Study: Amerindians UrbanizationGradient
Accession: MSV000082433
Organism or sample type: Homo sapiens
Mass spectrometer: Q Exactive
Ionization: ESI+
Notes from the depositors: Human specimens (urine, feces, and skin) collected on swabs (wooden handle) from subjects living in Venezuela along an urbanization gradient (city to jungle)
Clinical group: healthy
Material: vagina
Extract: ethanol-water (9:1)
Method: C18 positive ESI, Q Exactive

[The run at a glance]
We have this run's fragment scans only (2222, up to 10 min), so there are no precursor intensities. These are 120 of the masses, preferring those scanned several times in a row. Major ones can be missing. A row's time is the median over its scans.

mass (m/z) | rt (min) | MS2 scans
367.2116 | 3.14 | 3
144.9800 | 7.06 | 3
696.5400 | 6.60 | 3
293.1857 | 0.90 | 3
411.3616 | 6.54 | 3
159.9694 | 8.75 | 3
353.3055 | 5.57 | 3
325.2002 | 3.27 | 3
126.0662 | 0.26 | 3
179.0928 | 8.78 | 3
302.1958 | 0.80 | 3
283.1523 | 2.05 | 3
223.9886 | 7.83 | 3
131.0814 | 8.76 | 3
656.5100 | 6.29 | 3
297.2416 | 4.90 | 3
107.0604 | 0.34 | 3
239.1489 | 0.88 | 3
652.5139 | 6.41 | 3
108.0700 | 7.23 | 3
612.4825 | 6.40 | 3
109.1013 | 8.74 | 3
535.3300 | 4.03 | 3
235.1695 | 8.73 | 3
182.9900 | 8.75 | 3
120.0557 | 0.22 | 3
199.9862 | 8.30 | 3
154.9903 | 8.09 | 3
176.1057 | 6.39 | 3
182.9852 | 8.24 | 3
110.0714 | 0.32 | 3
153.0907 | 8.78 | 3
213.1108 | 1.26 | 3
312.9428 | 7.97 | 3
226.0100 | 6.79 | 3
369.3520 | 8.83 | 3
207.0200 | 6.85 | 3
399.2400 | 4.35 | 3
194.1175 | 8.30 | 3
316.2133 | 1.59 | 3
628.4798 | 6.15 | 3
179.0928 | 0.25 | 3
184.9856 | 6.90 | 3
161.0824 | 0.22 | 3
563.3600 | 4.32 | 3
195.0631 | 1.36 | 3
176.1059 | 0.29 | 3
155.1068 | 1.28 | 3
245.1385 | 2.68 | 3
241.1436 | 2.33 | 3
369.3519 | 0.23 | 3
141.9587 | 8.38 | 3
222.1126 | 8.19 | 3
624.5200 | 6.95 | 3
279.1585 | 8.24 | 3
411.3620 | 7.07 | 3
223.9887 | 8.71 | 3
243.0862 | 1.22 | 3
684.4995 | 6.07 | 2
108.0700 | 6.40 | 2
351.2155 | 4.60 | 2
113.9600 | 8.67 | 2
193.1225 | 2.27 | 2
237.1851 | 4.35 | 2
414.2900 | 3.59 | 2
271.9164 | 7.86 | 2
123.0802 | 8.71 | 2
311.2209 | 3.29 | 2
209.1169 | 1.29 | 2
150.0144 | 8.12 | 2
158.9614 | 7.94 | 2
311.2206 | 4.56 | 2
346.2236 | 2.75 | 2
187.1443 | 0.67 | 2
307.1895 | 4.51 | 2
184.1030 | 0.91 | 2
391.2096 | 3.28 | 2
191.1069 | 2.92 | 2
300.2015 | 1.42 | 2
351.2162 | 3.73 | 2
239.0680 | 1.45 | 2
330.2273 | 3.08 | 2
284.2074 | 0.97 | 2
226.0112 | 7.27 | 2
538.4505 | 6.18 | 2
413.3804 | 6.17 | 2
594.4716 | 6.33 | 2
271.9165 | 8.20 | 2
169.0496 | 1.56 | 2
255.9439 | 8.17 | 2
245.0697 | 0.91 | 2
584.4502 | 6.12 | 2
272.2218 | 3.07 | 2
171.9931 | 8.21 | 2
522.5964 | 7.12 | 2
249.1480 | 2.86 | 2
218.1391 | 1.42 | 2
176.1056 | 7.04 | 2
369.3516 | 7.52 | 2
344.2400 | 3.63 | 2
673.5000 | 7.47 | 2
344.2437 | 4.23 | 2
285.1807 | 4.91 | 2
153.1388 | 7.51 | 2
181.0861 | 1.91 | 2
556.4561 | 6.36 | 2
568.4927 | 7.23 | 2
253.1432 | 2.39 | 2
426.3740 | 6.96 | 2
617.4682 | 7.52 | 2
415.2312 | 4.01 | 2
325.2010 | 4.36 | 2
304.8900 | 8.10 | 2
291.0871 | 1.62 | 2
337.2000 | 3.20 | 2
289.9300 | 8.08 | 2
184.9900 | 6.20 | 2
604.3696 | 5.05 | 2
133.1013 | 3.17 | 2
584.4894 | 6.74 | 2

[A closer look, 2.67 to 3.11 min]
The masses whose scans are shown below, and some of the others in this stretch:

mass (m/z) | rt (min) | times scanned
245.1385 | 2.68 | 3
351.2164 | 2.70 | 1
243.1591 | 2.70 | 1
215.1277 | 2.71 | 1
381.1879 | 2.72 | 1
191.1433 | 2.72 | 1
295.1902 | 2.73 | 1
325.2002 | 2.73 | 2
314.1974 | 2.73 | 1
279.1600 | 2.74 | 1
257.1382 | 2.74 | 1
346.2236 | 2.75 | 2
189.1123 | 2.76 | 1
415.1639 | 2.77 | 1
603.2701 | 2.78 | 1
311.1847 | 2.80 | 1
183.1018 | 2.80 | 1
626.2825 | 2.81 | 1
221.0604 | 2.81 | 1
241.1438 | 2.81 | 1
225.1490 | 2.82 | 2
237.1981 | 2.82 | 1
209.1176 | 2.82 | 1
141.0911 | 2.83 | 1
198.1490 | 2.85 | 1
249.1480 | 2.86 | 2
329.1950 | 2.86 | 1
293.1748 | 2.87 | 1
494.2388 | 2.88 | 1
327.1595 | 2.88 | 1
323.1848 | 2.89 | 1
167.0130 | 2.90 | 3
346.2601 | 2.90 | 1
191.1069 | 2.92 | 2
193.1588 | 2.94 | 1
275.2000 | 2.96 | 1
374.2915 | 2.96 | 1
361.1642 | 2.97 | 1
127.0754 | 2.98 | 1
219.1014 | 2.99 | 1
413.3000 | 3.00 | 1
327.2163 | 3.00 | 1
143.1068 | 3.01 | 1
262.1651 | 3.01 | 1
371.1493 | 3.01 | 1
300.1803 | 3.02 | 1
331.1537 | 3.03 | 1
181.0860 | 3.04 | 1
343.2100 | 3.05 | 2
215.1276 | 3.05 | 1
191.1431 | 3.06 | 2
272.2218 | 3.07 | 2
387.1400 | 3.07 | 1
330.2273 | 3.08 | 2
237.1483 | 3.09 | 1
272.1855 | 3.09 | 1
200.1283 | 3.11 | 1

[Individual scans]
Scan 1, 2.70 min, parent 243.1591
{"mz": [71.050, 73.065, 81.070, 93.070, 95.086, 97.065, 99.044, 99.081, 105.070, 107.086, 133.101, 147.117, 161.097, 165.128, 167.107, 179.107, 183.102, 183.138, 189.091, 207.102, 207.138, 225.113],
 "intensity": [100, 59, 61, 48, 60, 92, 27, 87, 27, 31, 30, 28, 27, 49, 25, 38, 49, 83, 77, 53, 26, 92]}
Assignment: Likely formula C13H22O4 ([M+H]+, ion C13H23O4+).
Peak assignments:
71.050 C4H7O+
73.065 C4H9O+
81.070 C6H9+
93.070 C7H9+
95.086 C7H11+
97.065 C6H9O+
99.044 C5H7O2+
99.081 C6H11O+
105.070 C8H9+
107.086 C8H11+
147.117 C11H15+
161.097 C11H13O+
165.128 C11H17O+ (loss of C2H6O3)
167.107 C10H15O2+ (loss of C3H8O2)
179.107 C11H15O2+
183.102 C10H15O3+ (loss of C3H8O)
183.138 C11H19O2+ (loss of C2H4O2)
207.138 C13H19O2+ (loss of 2 H2O)

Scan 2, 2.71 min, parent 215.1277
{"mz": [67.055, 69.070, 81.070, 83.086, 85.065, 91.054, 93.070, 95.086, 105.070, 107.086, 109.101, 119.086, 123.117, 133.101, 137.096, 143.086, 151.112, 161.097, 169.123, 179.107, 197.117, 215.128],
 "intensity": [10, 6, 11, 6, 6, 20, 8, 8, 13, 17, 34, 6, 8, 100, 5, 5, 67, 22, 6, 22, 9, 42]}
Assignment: Tentatively the lipid FA 11:2;O2 (C11H18O4, [M+H]+).
Peak assignments:
67.055 C5H7+
69.070 C5H9+
81.070 C6H9+
83.086 C6H11+
85.065 C5H9O+
91.054 C7H7+
93.070 C7H9+
95.086 C7H11+
105.070 C8H9+
107.086 C8H11+
109.101 C8H13+
119.086 C9H11+
123.117 C9H15+ (loss of C2H4O4)
137.096 C9H13O+ (loss of C2H6O3)
143.086 C11H11+
151.112 C10H15O+ (loss of CH2O2 + H2O)
161.097 C11H13O+ (loss of 3 H2O)
169.123 C10H17O2+ (loss of CH2O2)
179.107 C11H15O2+ (loss of 2 H2O)
197.117 C11H17O3+ (loss of H2O)
215.128 C11H19O4+ (precursor)

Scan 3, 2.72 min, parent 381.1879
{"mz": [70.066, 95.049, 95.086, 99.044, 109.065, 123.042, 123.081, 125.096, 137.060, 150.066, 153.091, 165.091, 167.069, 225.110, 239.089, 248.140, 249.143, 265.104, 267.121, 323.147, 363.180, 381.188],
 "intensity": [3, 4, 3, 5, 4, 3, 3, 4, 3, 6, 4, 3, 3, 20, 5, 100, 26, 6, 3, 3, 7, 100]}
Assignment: Likely formula C18H30O7 ([M+Na]+, ion C18H30NaO7+). This scan alone may not settle the call.
Peak assignments:
95.049 C6H7O+
99.044 C5H7O2+
225.110 C10H18NaO4+
239.089 C10H16NaO5+
265.104 C12H18NaO5+
363.180 C18H28NaO6+ (loss of H2O)
381.188 C18H30NaO7+ (precursor)

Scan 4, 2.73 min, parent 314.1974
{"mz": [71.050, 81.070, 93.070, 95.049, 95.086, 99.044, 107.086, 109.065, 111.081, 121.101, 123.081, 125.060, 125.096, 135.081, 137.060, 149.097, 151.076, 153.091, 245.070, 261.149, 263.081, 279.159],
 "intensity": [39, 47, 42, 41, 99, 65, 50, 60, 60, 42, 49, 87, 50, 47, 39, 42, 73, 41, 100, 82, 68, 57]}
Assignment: Likely formula C16H24O5 ([M+NH4]+, ion C16H28NO5+). This scan alone may not settle the call.
Peak assignments:
71.050 C4H7O+
81.070 C6H9+
93.070 C7H9+
95.049 C6H7O+
95.086 C7H11+
99.044 C5H7O2+
107.086 C8H11+
109.065 C7H9O+
111.081 C7H11O+
125.060 C7H9O2+
135.081 C9H11O+
137.060 C8H9O2+
149.097 C10H13O+
151.076 C9H11O2+
153.091 C9H13O2+
261.149 C16H21O3+ (loss of 2 H2O + NH3)
279.159 C16H23O4+ (loss of H2O + NH3)

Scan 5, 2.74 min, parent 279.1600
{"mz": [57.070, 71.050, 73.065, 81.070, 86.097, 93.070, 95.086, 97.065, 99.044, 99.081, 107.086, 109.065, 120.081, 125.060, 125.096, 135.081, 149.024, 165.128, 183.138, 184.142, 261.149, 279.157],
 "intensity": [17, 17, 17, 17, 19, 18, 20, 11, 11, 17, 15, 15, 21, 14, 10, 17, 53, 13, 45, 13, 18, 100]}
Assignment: Elutes with scan 4, and together they fit one molecule, C16H24O5, as [M+NH4]+ there and [M+H-H2O]+ here. Going by this scan only: Formula candidates: C10H24N4O3P+ 0.12. Neutral losses: H2O to 261.149. Low-mass fragments fit 120.081 C8H10N+, 107.086 C8H11+, 95.086 C7H11+, 93.070 C7H9+, 86.097 C5H12N+, 81.070 C6H9+, 57.070 C4H9+. Commonly read as 120.081 (phenylalanine immonium), 86.097 (leucine or isoleucine immonium), though other structures fit.

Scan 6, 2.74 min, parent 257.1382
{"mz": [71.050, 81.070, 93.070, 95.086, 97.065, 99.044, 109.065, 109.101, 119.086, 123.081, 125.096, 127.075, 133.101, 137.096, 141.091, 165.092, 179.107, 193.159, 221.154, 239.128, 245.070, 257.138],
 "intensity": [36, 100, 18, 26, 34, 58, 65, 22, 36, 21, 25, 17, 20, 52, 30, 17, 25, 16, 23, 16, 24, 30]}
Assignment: Likely formula C13H20O5 ([M+H]+, ion C13H21O5+). This scan alone may not settle the call.
Chance of each structure for C13H20O5 [M+H]+:
10% CC1CC(C)(C2OC(=O)C(C)C(O)C2C)OC1=O
90% none of these
Peak assignments:
71.050 C4H7O+
81.070 C6H9+
93.070 C7H9+
95.086 C7H11+
97.065 C6H9O+
99.044 C5H7O2+
109.065 C7H9O+
109.101 C8H13+
119.086 C9H11+
127.075 C7H11O2+
137.096 C9H13O+
141.091 C8H13O2+
165.092 C10H13O2+ (loss of C3H8O3)
179.107 C11H15O2+ (loss of C2H6O3)
239.128 C13H19O4+ (loss of H2O)
257.138 C13H21O5+ (precursor)

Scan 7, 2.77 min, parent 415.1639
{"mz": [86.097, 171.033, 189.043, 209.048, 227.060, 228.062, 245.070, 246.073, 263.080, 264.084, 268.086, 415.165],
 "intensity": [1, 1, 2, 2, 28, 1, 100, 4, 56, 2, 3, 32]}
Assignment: Formula candidates: C17H27N4O6S+ 0.09.

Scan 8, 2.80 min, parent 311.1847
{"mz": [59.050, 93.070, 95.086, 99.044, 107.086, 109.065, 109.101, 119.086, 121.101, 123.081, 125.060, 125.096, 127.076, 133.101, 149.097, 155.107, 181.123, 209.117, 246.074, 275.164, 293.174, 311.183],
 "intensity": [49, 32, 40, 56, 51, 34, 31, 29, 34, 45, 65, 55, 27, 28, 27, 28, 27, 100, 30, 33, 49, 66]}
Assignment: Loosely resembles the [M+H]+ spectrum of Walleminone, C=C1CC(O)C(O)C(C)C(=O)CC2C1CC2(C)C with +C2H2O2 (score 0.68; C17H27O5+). Formula candidates: C17H27O5+ 0.87. Under C17H27O5+: assigned ions: 293.174 C17H25O4+, 275.164 C17H23O3+, 209.117 C12H17O3+, 181.123 C11H17O2+, 155.107 C9H15O2+, 149.097 C10H13O+, 127.076 C7H11O2+, 125.060 C7H9O2+, 119.086 C9H11+, 109.101 C8H13+, 109.065 C7H9O+, 107.086 C8H11+, 99.044 C5H7O2+, 95.086 C7H11+, 93.070 C7H9+, 59.050 C3H7O+. Neutral losses: H2O to 293.174, 2 H2O to 275.164.

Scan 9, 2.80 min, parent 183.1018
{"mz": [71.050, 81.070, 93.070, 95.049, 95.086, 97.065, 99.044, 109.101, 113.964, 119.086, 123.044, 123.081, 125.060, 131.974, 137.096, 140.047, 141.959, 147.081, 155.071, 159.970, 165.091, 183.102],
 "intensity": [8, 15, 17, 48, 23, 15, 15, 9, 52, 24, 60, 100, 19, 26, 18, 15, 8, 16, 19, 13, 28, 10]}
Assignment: Likely formula C10H14O3 ([M+H]+, ion C10H15O3+).
Peak assignments:
71.050 C4H7O+
81.070 C6H9+
93.070 C7H9+ (loss of C3H6O3)
95.049 C6H7O+ (loss of C4H8O2)
95.086 C7H11+ (loss of C3H4O3)
97.065 C6H9O+ (loss of C4H6O2)
99.044 C5H7O2+ (loss of C5H8O)
109.101 C8H13+ (loss of C2H2O3)
119.086 C9H11+ (loss of CH2O2 + H2O)
123.044 C7H7O2+ (loss of C3H8O)
125.060 C7H9O2+ (loss of C3H6O)
137.096 C9H13O+ (loss of CH2O2)
140.047 C7H8O3+•
147.081 C10H11O+ (loss of 2 H2O)
155.071 C8H11O3+ (loss of C2H4)
165.091 C10H13O2+ (loss of H2O)
183.102 C10H15O3+ (precursor)

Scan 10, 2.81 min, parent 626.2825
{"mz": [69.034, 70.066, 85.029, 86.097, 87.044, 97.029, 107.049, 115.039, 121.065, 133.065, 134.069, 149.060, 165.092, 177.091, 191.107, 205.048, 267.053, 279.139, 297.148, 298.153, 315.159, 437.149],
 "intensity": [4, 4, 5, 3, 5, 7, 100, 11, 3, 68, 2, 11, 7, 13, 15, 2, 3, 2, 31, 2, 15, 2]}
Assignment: Likely formula C30H40O13 ([M+NH4]+, ion C30H44NO13+). Likely class: Diarylheptanoids.
Chance of each structure for C30H40O13 [M+NH4]+:
5% O=C(CCc1ccc(O)cc1)CC(CCc1ccc(O)cc1)OC1OC(CO)C(O)C(O)C1OC1OCC(O)(CO)C1O
4% O=C(CCc1ccc(O)cc1)CC(CCc1ccc(O)cc1)OC1OC(COC2OC(CO)C(O)C2O)C(O)C(O)C1O
4% O=C(CCc1ccc(O)cc1)CC(CCc1ccc(O)cc1)OC1OC(COC2OCC(O)(CO)C2O)C(O)C(O)C1O
3% O=C(CCc1ccc(O)cc1)CC(CCc1ccc(O)cc1)OC1OCC(O)C(OC2OC(CO)C(O)C(O)C2O)C1O
84% none of these
Peak assignments:
85.029 C4H5O2+
87.044 C4H7O2+
97.029 C5H5O2+
107.049 C7H7O+
115.039 C5H7O3+
133.065 C9H9O+
149.060 C9H9O2+
165.092 C10H13O2+
177.091 C11H13O2+
191.107 C12H15O2+
297.148 C19H21O3+
315.159 C19H23O4+

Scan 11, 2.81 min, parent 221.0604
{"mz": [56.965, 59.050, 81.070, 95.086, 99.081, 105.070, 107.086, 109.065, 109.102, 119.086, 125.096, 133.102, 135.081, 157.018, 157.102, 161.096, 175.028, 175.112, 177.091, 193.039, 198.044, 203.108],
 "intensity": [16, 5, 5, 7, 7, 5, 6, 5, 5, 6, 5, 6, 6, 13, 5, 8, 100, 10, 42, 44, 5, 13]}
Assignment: Low-mass fragments fit 81.070 C6H9+.

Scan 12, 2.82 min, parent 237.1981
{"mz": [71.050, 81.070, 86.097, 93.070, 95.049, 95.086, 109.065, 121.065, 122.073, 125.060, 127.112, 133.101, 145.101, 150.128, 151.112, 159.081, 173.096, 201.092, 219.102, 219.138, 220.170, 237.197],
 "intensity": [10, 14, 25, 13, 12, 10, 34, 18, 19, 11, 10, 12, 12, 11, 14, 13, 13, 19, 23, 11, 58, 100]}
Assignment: Best ion formula, uncertain: C14H25N2O+. This scan alone may not settle the call.
Peak assignments:
71.050 C4H7O+
81.070 C6H9+
86.097 C5H12N+
93.070 C7H9+
95.049 C6H7O+
95.086 C7H11+
109.065 C7H9O+
121.065 C8H9O+
122.073 C8H10O+•
127.112 C8H15O+
145.101 C11H13+
150.128 C10H16N+ (loss of C4H9NO)
151.112 C10H15O+ (loss of C4H10N2)
220.170 C14H22NO+ (loss of NH3)
237.197 C14H25N2O+ (precursor)

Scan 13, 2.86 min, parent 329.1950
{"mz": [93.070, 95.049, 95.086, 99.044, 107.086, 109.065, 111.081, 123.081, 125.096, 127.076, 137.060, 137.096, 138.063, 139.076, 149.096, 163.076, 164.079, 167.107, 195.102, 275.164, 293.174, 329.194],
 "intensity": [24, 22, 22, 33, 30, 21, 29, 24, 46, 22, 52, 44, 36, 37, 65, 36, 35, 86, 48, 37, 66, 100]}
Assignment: Best ion formula, uncertain: C17H29O6+. May be an in-source fragment.
Peak assignments:
93.070 C7H9+
95.049 C6H7O+
95.086 C7H11+
99.044 C5H7O2+
107.086 C8H11+
109.065 C7H9O+
111.081 C7H11O+
127.076 C7H11O2+
137.060 C8H9O2+
137.096 C9H13O+
139.076 C8H11O2+
149.096 C10H13O+
163.076 C10H11O2+
167.107 C10H15O2+
195.102 C11H15O3+
275.164 C17H23O3+ (loss of 3 H2O)
293.174 C17H25O4+ (loss of 2 H2O)
329.194 C17H29O6+ (precursor)

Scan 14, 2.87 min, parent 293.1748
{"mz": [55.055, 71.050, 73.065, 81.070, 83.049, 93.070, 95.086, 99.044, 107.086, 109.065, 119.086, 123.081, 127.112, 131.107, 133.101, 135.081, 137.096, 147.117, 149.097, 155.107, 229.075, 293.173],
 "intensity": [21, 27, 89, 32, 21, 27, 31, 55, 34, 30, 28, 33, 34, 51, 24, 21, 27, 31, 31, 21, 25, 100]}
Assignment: The ion is C17H25O4+. This scan alone may not settle the call.
Peak assignments:
55.055 C4H7+
71.050 C4H7O+
73.065 C4H9O+
81.070 C6H9+
83.049 C5H7O+
93.070 C7H9+
95.086 C7H11+
99.044 C5H7O2+
107.086 C8H11+
109.065 C7H9O+
119.086 C9H11+
127.112 C8H15O+
131.107 C7H15O2+
135.081 C9H11O+
137.096 C9H13O+
147.117 C11H15+
149.097 C10H13O+
155.107 C9H15O2+
293.173 C17H25O4+ (precursor)

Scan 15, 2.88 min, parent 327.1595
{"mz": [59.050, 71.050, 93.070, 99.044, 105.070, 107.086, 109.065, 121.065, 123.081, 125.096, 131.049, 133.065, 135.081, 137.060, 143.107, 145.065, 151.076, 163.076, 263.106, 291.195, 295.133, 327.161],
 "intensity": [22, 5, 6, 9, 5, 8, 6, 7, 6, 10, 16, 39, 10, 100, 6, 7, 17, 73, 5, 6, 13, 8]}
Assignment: The ion is C20H23O4+.
Peak assignments:
59.050 C3H7O+
71.050 C4H7O+
93.070 C7H9+
99.044 C5H7O2+
105.070 C8H9+
107.086 C8H11+
109.065 C7H9O+
121.065 C8H9O+
131.049 C9H7O+
133.065 C9H9O+
135.081 C9H11O+
137.060 C8H9O2+
143.107 C8H15O2+
145.065 C10H9O+
151.076 C9H11O2+
163.076 C10H11O2+
263.106 C18H15O2+
295.133 C19H19O3+ (loss of CH4O)
327.161 C20H23O4+ (precursor)

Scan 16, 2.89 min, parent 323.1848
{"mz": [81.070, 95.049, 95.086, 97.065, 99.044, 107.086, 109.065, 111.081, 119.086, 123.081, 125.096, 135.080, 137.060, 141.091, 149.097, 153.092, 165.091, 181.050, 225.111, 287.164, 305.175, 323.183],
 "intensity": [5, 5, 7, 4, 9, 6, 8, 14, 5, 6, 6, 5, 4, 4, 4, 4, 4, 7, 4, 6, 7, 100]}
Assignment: The ion is C18H27O5+. This scan alone may not settle the call.
Peak assignments:
81.070 C6H9+
95.049 C6H7O+
95.086 C7H11+
97.065 C6H9O+
99.044 C5H7O2+
107.086 C8H11+
109.065 C7H9O+
111.081 C7H11O+
119.086 C9H11+
135.080 C9H11O+
137.060 C8H9O2+
141.091 C8H13O2+
149.097 C10H13O+
153.092 C9H13O2+
165.091 C10H13O2+
181.050 C9H9O4+
225.111 C12H17O4+ (loss of C6H10O)
287.164 C18H23O3+ (loss of 2 H2O)
305.175 C18H25O4+ (loss of H2O)
323.183 C18H27O5+ (precursor)

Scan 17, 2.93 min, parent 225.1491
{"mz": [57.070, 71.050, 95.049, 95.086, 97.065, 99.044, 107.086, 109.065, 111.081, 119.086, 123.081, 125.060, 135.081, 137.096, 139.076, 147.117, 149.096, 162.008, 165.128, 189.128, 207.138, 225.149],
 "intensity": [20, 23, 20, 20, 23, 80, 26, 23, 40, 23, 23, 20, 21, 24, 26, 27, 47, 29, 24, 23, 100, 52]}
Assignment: Likely formula C13H20O3 ([M+H]+, ion C13H21O3+).
Peak assignments:
57.070 C4H9+
71.050 C4H7O+
95.049 C6H7O+
95.086 C7H11+
97.065 C6H9O+
99.044 C5H7O2+
107.086 C8H11+
109.065 C7H9O+
111.081 C7H11O+
119.086 C9H11+
125.060 C7H9O2+
135.081 C9H11O+ (loss of C4H10O2)
137.096 C9H13O+ (loss of C4H8O2)
139.076 C8H11O2+ (loss of C5H10O)
147.117 C11H15+ (loss of C2H6O3)
149.096 C10H13O+ (loss of C3H8O2)
165.128 C11H17O+ (loss of C2H4O2)
189.128 C13H17O+ (loss of 2 H2O)
207.138 C13H19O2+ (loss of H2O)
225.149 C13H21O3+ (precursor)

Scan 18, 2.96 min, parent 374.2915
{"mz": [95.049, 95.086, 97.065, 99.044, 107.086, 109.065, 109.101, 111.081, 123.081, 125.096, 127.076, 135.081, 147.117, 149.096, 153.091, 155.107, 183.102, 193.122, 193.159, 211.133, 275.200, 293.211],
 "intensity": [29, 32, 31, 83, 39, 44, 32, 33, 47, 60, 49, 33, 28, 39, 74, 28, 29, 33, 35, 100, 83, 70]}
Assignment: Best ion formula, uncertain: C20H40NO5+. The call may need more than this one scan.
Peak assignments:
95.049 C6H7O+
95.086 C7H11+
97.065 C6H9O+
99.044 C5H7O2+
107.086 C8H11+
109.065 C7H9O+
109.101 C8H13+
111.081 C7H11O+
127.076 C7H11O2+
135.081 C9H11O+
147.117 C11H15+
149.096 C10H13O+
153.091 C9H13O2+
155.107 C9H15O2+
183.102 C10H15O3+
193.122 C12H17O2+
193.159 C13H21O+
275.200 C18H27O2+
293.211 C18H29O3+

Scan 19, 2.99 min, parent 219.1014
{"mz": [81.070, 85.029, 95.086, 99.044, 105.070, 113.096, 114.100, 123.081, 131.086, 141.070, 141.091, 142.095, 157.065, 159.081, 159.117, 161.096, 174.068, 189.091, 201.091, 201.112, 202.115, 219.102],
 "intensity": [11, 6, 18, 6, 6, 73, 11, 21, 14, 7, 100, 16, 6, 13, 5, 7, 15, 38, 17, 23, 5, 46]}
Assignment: The ion is C13H15O3+.

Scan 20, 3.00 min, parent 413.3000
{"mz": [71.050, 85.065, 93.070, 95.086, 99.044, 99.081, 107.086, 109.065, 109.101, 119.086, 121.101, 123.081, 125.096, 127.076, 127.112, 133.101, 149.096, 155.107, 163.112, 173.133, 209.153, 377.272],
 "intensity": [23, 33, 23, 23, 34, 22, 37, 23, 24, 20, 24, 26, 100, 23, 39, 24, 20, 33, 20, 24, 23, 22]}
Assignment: Formula candidates: C22H41N2O5+ 0.40; C25H42NaO3+ 0.15. Low-mass fragments fit 173.133 C13H17+, 119.086 C9H11+, 109.101 C8H13+, 107.086 C8H11+, 95.086 C7H11+, 93.070 C7H9+.

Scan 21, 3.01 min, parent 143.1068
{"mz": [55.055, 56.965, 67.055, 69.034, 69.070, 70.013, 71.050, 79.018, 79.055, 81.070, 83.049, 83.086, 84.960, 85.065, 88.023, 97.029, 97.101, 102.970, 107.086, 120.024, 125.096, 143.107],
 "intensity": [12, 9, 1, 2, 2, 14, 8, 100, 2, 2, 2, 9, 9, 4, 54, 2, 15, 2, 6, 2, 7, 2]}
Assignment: Likely formula C8H14O2 ([M+H]+, ion C8H15O2+). Much of the strong signal is not assigned to this ion.

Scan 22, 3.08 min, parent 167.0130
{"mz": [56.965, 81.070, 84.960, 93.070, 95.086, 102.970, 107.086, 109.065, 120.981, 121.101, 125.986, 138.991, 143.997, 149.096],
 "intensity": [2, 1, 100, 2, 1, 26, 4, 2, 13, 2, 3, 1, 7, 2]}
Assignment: Likely inorganic or metal-containing ion.

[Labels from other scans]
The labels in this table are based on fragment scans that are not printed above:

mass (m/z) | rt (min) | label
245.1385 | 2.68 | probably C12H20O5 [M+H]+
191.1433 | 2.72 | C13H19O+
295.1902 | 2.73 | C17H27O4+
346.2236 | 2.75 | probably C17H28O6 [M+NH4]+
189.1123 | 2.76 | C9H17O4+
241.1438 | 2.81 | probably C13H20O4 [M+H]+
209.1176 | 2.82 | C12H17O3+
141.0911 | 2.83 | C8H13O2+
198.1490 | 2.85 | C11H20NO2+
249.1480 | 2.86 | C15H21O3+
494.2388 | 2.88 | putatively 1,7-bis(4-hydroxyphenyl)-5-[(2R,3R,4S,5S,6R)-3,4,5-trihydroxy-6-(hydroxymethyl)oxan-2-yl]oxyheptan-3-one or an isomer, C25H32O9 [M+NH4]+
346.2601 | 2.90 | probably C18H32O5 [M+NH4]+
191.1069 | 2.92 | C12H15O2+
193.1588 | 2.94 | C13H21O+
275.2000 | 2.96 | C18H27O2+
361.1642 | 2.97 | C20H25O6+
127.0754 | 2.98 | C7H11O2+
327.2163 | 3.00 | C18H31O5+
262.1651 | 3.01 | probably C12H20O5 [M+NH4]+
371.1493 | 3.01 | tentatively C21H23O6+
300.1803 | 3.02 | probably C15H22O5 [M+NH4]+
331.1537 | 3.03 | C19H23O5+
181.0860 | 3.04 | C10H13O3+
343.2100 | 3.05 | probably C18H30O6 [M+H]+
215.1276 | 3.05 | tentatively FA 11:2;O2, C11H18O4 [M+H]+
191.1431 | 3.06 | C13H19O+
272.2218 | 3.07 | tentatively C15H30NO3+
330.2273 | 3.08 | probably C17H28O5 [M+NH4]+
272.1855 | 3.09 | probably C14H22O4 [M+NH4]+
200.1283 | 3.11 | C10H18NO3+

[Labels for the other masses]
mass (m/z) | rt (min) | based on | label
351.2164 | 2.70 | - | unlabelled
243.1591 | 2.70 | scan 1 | probably C13H22O4 [M+H]+
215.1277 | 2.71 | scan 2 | tentatively FA 11:2;O2, C11H18O4 [M+H]+
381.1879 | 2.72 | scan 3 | probably C18H30O7 [M+Na]+
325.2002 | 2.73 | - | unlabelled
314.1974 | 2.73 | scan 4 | probably C16H24O5 [M+NH4]+
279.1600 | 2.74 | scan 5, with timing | probably [M+H-H2O]+ of the molecule that gives 314.1974 (C16H24O5)
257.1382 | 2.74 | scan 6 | probably C13H20O5 [M+H]+
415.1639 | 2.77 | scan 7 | unlabelled
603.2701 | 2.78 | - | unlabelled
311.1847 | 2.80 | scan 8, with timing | probably [M+H-H2O]+ of the molecule that gives 346.2236 (C17H28O6)
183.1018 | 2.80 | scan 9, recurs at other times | probably C10H14O3 [M+H]+ (perhaps background, or a peak's tail)
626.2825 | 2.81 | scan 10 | probably C30H40O13 [M+NH4]+
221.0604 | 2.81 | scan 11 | unlabelled
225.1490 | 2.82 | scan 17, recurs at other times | probably C13H20O3 [M+H]+ (perhaps background, or a peak's tail)
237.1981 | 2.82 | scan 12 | tentatively C14H25N2O+
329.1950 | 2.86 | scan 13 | tentatively C17H29O6+
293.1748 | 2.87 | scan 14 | probably C17H25O4+
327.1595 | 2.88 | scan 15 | C20H23O4+
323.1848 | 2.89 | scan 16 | probably C18H27O5+
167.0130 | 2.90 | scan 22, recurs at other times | probably an inorganic or metal-containing ion (perhaps background, or a peak's tail)
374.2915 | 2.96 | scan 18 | tentatively C20H40NO5+
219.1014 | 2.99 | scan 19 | probably C13H15O3+
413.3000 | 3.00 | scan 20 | unlabelled
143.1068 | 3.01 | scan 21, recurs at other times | probably C8H14O2 [M+H]+ (the spectrum may be mixed) (perhaps background, or a peak's tail)
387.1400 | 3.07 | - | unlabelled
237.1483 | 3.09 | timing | probably [M+H-H2O]+ of the molecule that gives 272.1855 (C14H22O4)

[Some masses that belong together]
- At 2.73 min, 2 masses probably come from one molecule, C16H24O5: 314.1974 [M+NH4]+ and 279.1600 [M+H-H2O]+.
- At 2.75 min, 2 masses probably come from one molecule, C17H28O6: 346.2236 [M+NH4]+ and 311.1847 [M+H-H2O]+.
- At 3.09 min, 2 masses probably come from one molecule, C14H22O4: 272.1855 [M+NH4]+ and 237.1483 [M+H-H2O]+.